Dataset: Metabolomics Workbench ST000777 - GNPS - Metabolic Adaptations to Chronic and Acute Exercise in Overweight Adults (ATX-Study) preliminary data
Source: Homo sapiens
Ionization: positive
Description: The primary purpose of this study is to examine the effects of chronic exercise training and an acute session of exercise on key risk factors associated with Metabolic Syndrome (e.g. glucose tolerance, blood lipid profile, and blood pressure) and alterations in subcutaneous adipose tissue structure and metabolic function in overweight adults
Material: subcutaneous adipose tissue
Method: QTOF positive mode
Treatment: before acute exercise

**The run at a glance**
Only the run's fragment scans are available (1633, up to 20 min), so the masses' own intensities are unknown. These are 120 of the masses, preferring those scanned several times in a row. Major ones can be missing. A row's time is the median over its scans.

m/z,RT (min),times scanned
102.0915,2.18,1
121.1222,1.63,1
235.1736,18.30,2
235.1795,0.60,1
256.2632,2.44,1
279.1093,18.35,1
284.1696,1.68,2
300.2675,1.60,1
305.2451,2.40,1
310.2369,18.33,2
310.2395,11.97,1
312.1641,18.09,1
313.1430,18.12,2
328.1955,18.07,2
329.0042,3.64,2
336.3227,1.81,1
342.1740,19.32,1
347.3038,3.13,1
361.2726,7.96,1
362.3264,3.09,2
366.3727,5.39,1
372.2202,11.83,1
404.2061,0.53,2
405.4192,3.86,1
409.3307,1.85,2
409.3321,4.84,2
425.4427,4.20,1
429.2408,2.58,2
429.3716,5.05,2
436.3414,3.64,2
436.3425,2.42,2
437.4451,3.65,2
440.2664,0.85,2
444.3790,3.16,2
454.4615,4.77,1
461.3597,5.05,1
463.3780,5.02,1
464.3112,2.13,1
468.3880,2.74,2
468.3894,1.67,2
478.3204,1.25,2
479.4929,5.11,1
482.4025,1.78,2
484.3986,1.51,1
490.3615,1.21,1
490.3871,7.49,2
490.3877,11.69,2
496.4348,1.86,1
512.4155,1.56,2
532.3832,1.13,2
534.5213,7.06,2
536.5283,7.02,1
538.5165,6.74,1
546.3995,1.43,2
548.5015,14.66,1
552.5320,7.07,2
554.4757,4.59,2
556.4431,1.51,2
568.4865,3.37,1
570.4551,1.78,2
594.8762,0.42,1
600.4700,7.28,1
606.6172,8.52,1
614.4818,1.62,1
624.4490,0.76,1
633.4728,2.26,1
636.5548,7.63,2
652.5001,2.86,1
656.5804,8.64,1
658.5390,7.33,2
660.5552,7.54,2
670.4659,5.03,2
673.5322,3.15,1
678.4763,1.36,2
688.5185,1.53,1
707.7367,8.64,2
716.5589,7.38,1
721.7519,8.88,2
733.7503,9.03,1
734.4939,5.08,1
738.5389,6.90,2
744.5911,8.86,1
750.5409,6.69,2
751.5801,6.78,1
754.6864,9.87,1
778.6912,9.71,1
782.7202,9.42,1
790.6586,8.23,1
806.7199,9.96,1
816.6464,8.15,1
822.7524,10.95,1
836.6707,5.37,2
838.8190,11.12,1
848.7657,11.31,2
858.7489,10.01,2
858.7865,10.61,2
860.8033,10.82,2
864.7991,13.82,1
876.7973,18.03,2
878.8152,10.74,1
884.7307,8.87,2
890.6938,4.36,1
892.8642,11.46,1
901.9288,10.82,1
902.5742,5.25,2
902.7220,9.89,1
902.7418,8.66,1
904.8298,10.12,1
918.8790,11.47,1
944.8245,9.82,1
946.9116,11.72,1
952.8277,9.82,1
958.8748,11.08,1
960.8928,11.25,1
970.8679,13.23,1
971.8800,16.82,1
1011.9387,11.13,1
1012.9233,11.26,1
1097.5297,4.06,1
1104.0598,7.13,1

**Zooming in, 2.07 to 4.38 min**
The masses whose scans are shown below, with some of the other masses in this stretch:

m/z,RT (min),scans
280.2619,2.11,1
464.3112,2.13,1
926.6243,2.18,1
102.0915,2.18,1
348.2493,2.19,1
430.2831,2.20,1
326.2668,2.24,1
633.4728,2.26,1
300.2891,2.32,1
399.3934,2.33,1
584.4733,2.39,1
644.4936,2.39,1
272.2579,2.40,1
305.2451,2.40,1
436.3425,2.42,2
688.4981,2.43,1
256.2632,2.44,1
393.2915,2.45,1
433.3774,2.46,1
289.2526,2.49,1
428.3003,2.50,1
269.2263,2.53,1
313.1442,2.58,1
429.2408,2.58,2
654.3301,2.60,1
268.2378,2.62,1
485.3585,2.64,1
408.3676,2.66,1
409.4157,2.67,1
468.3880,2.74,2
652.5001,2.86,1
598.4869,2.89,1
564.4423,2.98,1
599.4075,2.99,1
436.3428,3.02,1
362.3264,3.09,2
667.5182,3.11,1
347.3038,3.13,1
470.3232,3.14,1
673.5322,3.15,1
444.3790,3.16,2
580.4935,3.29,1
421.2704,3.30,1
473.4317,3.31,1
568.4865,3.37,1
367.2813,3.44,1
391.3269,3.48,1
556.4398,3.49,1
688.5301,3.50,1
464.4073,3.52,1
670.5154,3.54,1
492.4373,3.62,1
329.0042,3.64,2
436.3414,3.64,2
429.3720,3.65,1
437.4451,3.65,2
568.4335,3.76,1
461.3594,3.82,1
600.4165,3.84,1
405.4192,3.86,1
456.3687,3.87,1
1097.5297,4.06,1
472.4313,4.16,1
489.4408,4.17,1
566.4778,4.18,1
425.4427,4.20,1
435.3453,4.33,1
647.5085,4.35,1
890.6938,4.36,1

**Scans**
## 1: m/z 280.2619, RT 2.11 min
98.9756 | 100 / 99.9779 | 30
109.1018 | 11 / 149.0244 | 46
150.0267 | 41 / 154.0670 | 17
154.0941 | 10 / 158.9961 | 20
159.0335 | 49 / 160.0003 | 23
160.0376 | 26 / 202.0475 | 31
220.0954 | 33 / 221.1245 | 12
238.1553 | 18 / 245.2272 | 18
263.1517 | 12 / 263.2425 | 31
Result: No formula scored well. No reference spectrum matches.

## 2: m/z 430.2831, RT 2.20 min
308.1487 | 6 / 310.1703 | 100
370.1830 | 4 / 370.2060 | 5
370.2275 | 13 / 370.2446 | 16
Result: Tentative formulas, best first: C28H36N3O+ 0.51. Top candidate: [M+H]+ of C28H35N3O. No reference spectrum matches.

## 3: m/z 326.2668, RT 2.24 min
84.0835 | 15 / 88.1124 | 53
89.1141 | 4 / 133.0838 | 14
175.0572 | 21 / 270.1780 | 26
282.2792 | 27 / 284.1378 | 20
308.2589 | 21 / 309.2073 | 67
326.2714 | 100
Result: Ion formula probably C19H36NO3+. A better scan would help confirm this.

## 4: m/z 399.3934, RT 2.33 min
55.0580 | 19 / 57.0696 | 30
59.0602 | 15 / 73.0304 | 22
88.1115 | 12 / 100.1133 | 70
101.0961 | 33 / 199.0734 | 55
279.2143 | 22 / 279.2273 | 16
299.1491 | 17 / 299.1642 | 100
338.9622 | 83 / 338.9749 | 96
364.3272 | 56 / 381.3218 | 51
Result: Low-mass fragments fit 88.1115 C5H14N+, 59.0602 C2H7N2+, 57.0696 C4H9+. No formula scored well. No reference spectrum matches.

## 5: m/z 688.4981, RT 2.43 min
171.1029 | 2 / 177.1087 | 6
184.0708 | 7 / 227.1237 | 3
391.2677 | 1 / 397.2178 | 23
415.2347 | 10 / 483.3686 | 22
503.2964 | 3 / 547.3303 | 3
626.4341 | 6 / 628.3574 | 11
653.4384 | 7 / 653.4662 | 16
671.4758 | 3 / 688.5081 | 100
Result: Losses from the precursor: NH3 to 671.4758, H2O + NH3 to 653.4662. No formula scored well. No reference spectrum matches.

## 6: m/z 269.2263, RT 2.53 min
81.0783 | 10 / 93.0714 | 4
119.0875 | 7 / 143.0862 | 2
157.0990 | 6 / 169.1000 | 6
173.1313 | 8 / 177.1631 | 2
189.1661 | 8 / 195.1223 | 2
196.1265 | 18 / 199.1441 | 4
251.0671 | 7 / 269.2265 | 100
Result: Ion formula probably C20H29+. A better scan would help confirm this.

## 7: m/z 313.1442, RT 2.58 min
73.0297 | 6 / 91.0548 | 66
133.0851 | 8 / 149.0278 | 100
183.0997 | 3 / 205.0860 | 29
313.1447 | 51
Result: Composition C19H21O4+; not identified further.

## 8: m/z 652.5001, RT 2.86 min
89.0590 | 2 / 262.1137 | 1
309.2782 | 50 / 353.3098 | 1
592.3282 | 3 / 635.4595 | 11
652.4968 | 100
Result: [M+NH4]+ of C34H66O10; a weak lead is CCCCCCCCC=CCCCCCCCC(=O)OCCOCCOCCOCCOCCOCCOCCOCCO or something close to it. Confidence 0.55.
Peaks:
- 652.4968 = precursor
- 309.2782 = C20H37O2+

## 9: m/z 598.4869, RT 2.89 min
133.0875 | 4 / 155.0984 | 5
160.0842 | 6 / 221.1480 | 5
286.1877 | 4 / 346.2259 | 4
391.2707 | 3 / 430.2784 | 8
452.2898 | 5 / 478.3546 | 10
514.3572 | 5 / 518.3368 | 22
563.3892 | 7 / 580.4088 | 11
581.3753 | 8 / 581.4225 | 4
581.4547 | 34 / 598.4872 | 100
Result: Ion formula probably C31H68NO9+. The call may need more than this one scan.

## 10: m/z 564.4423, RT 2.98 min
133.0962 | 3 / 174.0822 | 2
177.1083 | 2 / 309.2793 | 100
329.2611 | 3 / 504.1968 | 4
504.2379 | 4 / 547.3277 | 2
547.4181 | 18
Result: [M+NH4]+ of C30H58O8; a weak lead is CCCCCCCCC=CCCCCCCCC(=O)OCCOCCOCCOCCOCCOCCO or something close to it. A better scan would help confirm this. Confidence 0.62.
Peaks:
- 547.4181 = C30H59O8+ (loss of NH3)
- 309.2793 = C20H37O2+

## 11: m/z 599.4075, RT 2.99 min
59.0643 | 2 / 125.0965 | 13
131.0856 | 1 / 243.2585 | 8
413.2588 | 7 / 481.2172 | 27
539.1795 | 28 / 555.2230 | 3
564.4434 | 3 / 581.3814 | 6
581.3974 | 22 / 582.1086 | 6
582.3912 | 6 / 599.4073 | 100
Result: Losses from the precursor: H2O to 581.3974. Low-mass fragments fit 125.0965 C8H13O+. No formula scored well. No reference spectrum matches.

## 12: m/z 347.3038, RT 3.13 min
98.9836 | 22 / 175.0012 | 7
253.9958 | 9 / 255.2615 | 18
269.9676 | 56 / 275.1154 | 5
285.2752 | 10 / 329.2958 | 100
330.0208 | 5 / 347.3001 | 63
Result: Ion formula probably C22H39N2O+. Confidence 0.50.
Peaks:
- 329.2958 = C22H37N2+ (loss of H2O)

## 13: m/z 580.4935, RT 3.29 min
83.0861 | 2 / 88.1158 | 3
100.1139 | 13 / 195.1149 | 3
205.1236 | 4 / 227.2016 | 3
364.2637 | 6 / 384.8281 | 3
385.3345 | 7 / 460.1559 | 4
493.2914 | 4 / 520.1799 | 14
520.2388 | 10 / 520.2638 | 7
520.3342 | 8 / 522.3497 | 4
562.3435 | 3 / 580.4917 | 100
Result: Low-mass fragments fit 83.0861 C6H11+. No formula scored well. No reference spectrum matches.

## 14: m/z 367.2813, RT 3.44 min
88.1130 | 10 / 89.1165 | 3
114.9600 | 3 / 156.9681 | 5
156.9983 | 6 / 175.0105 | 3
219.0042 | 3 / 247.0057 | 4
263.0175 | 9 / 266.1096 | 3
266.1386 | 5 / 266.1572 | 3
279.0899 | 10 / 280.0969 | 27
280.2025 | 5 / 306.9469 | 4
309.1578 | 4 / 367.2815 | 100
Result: Low-mass fragments fit 88.1130 C5H14N+. No formula scored well. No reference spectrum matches.

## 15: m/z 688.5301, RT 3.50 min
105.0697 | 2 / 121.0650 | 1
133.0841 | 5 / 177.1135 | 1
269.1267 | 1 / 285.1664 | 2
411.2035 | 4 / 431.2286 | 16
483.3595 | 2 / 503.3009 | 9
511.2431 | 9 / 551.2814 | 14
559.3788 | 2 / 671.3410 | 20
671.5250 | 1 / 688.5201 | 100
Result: Low-mass fragments fit 121.0650 C8H9O+, 105.0697 C8H9+. No formula scored well. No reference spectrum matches.

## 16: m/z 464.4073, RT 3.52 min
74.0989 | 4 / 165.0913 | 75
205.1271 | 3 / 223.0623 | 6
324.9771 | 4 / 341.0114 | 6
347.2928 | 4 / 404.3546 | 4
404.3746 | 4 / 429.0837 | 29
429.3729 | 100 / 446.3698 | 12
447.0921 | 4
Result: Ion C29H54NO3+, likely [M+NH4]+ of C29H50O3; structure open. Confidence 0.71.
Peaks:
- 429.3729 = C29H49O2+ (loss of H2O + NH3)
- 347.2928 = C23H39O2+ (loss of C6H15NO)
- 165.0913 = C10H13O2+
Possible structures for C29H50O3 [M+NH4]+ (probability):
- Cc1c(C)c2c(c(C)c1O)CCC(C)(CCCC(C)CCCC(C)CCCC(C)(C)O)O2: 25%
- 13-hydroxy-alpha-tocopherol, Cc1c(C)c2c(c(C)c1O)CCC(C)(CCCC(C)CCCC(C)CCCC(C)CO)O2: 9%
- Tocopherylquinone, CC1=C(C)C(=O)C(CCC(C)(O)CCCC(C)CCCC(C)CCCC(C)C)=C(C)C1=O: 8%
- Cc1c(C)c2c(c(C)c1O)CCC(C)(CCCC(C)CCCC(C)CCC(O)C(C)C)O2: 5%
- Cc1c(C)c(O)c(C=CC(C)CCCC(C)CCCC(C)CCCC(C)(C)O)c(C)c1O: 4%
- not listed: 49%

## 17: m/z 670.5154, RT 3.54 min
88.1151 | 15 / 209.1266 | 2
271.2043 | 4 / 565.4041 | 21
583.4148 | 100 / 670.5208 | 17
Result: Ion formula probably C45H68NO3+. Confidence 0.50.
Peaks:
- 670.5208 = precursor
- 583.4148 = C40H55O3+ (loss of C5H13N)
Possible structures for C45H67NO3 [M+H]+ (probability):
- C=C(C)C1CCC2(C(=O)CCCN(CC)CCC)CCC3(C)C(CCC4C5(C)CC=C(c6ccc(C(=O)O)cc6)C(C)(C)C5CCC43C)C12: 16%
- not listed: 84%

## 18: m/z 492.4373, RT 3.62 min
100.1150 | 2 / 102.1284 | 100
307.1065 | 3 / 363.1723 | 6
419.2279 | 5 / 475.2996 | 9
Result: Low-mass fragments fit 102.1284 C6H16N+. Tentative formulas, best first: C31H58NO3+ 0.38. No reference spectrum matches.

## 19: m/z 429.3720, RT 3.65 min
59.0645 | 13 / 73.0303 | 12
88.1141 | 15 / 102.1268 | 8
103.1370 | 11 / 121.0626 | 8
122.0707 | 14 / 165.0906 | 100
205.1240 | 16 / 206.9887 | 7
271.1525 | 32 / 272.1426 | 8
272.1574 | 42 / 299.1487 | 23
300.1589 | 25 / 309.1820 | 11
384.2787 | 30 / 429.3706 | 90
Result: Low-mass fragments fit 122.0707 C6H8N3+, 102.1268 C6H16N+. No formula scored well. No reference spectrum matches.

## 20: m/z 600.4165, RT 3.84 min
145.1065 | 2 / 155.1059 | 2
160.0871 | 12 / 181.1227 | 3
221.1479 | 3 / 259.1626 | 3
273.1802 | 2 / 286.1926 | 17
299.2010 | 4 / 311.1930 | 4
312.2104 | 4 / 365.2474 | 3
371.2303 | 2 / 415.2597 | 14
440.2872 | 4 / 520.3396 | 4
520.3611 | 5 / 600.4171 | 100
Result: No formula scored well. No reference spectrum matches.

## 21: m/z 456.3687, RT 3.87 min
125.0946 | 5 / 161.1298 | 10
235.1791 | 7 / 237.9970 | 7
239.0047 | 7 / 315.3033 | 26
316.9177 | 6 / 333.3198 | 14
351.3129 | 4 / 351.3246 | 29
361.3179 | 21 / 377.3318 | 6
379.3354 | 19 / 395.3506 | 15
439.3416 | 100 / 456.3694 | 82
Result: Composition C26H50NO5+; not identified further. Confidence 0.97.
Peaks:
- 456.3694 = precursor
- 439.3416 = C26H47O5+ (loss of NH3)
- 395.3506 = C25H47O3+ (loss of CH3NO2)
- 351.3246 = C23H43O2+ (loss of C3H7NO3)
- 315.3033 = C23H39+

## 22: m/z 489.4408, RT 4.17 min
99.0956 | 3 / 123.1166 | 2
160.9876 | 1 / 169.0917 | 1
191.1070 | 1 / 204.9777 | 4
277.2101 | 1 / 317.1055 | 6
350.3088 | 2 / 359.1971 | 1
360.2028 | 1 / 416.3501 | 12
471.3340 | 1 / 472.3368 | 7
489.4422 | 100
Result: Ion formula probably C31H57N2O2+.

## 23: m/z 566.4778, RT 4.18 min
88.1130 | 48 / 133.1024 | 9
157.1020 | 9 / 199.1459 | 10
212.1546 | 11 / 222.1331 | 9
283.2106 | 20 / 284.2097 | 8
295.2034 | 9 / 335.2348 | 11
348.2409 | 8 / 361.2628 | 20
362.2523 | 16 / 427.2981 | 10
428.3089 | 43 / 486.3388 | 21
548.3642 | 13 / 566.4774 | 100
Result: Low-mass fragments fit 157.1020 C12H13+, 88.1130 C5H14N+. No formula scored well. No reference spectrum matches.

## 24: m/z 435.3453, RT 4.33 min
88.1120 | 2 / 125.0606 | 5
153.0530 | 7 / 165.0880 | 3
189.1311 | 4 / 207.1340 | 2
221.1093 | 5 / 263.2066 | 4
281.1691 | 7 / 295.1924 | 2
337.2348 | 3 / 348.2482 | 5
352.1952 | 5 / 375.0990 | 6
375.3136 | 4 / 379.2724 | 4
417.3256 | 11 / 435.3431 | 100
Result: Low-mass fragments fit 125.0606 C7H9O2+, 88.1120 C5H14N+. No formula scored well. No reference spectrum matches.

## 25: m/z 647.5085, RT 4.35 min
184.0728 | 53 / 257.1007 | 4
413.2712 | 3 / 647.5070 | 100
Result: [M+H]+ of SM 30:1;O2, C35H71N2O6P (rule-based lipid annotation).
Peaks:
- 647.5070 = precursor
- 184.0728 = C5H15NO4P+

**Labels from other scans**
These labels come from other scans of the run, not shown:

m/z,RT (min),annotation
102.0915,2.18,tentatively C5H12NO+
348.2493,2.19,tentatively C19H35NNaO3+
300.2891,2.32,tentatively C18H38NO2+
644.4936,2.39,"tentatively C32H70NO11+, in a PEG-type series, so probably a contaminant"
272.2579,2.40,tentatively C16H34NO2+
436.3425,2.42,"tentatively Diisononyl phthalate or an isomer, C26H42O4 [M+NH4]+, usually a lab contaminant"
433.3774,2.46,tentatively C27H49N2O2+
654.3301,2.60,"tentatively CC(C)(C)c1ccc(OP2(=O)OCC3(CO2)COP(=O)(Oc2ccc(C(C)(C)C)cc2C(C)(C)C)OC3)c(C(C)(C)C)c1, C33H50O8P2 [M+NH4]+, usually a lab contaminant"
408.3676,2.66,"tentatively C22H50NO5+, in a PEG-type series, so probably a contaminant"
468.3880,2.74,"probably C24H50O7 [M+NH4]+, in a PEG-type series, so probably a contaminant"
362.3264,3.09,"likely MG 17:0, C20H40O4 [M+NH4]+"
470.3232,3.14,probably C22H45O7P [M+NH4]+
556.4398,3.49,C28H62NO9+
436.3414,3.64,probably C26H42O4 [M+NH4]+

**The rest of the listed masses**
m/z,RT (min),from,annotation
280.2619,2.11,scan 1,unknown
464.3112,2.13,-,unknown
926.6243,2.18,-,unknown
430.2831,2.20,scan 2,unknown
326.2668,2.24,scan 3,tentatively C19H36NO3+
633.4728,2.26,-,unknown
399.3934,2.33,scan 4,unknown
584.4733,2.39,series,"likely a PEG-type polymer or detergent, one of a series 44.026 Da apart in neutral mass"
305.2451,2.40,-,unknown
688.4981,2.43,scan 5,unknown
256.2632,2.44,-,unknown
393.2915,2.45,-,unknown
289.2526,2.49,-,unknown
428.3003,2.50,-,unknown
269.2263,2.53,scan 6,tentatively C20H29+
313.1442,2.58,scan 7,probably C19H21O4+
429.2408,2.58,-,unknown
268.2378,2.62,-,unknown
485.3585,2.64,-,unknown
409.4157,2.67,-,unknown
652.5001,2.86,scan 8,"tentatively CCCCCCCCC=CCCCCCCCC(=O)OCCOCCOCCOCCOCCOCCOCCOCCO or an isomer, C34H66O10 [M+NH4]+, usually a lab contaminant"
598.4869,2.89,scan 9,tentatively C31H68NO9+
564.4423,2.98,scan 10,"tentatively CCCCCCCCC=CCCCCCCCC(=O)OCCOCCOCCOCCOCCOCCO or an isomer, C30H58O8 [M+NH4]+, usually a lab contaminant"
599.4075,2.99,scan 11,unknown
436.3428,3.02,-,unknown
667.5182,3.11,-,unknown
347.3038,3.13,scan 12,tentatively C22H39N2O+
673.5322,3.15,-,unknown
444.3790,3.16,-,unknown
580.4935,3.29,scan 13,unknown
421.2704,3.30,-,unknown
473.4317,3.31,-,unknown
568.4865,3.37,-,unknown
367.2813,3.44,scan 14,unknown
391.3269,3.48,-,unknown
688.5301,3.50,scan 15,unknown
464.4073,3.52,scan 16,probably C29H50O3 [M+NH4]+
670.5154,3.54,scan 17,tentatively C45H68NO3+
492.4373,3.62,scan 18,unknown
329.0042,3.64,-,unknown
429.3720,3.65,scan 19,unknown
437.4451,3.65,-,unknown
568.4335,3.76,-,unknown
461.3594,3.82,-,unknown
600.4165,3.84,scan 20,unknown
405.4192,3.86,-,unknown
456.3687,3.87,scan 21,C26H50NO5+
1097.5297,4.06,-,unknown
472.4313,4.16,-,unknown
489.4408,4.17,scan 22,tentatively C31H57N2O2+
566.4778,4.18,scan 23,unknown
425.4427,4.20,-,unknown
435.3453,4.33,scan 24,unknown
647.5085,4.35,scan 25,"SM 30:1;O2, C35H71N2O6P [M+H]+"
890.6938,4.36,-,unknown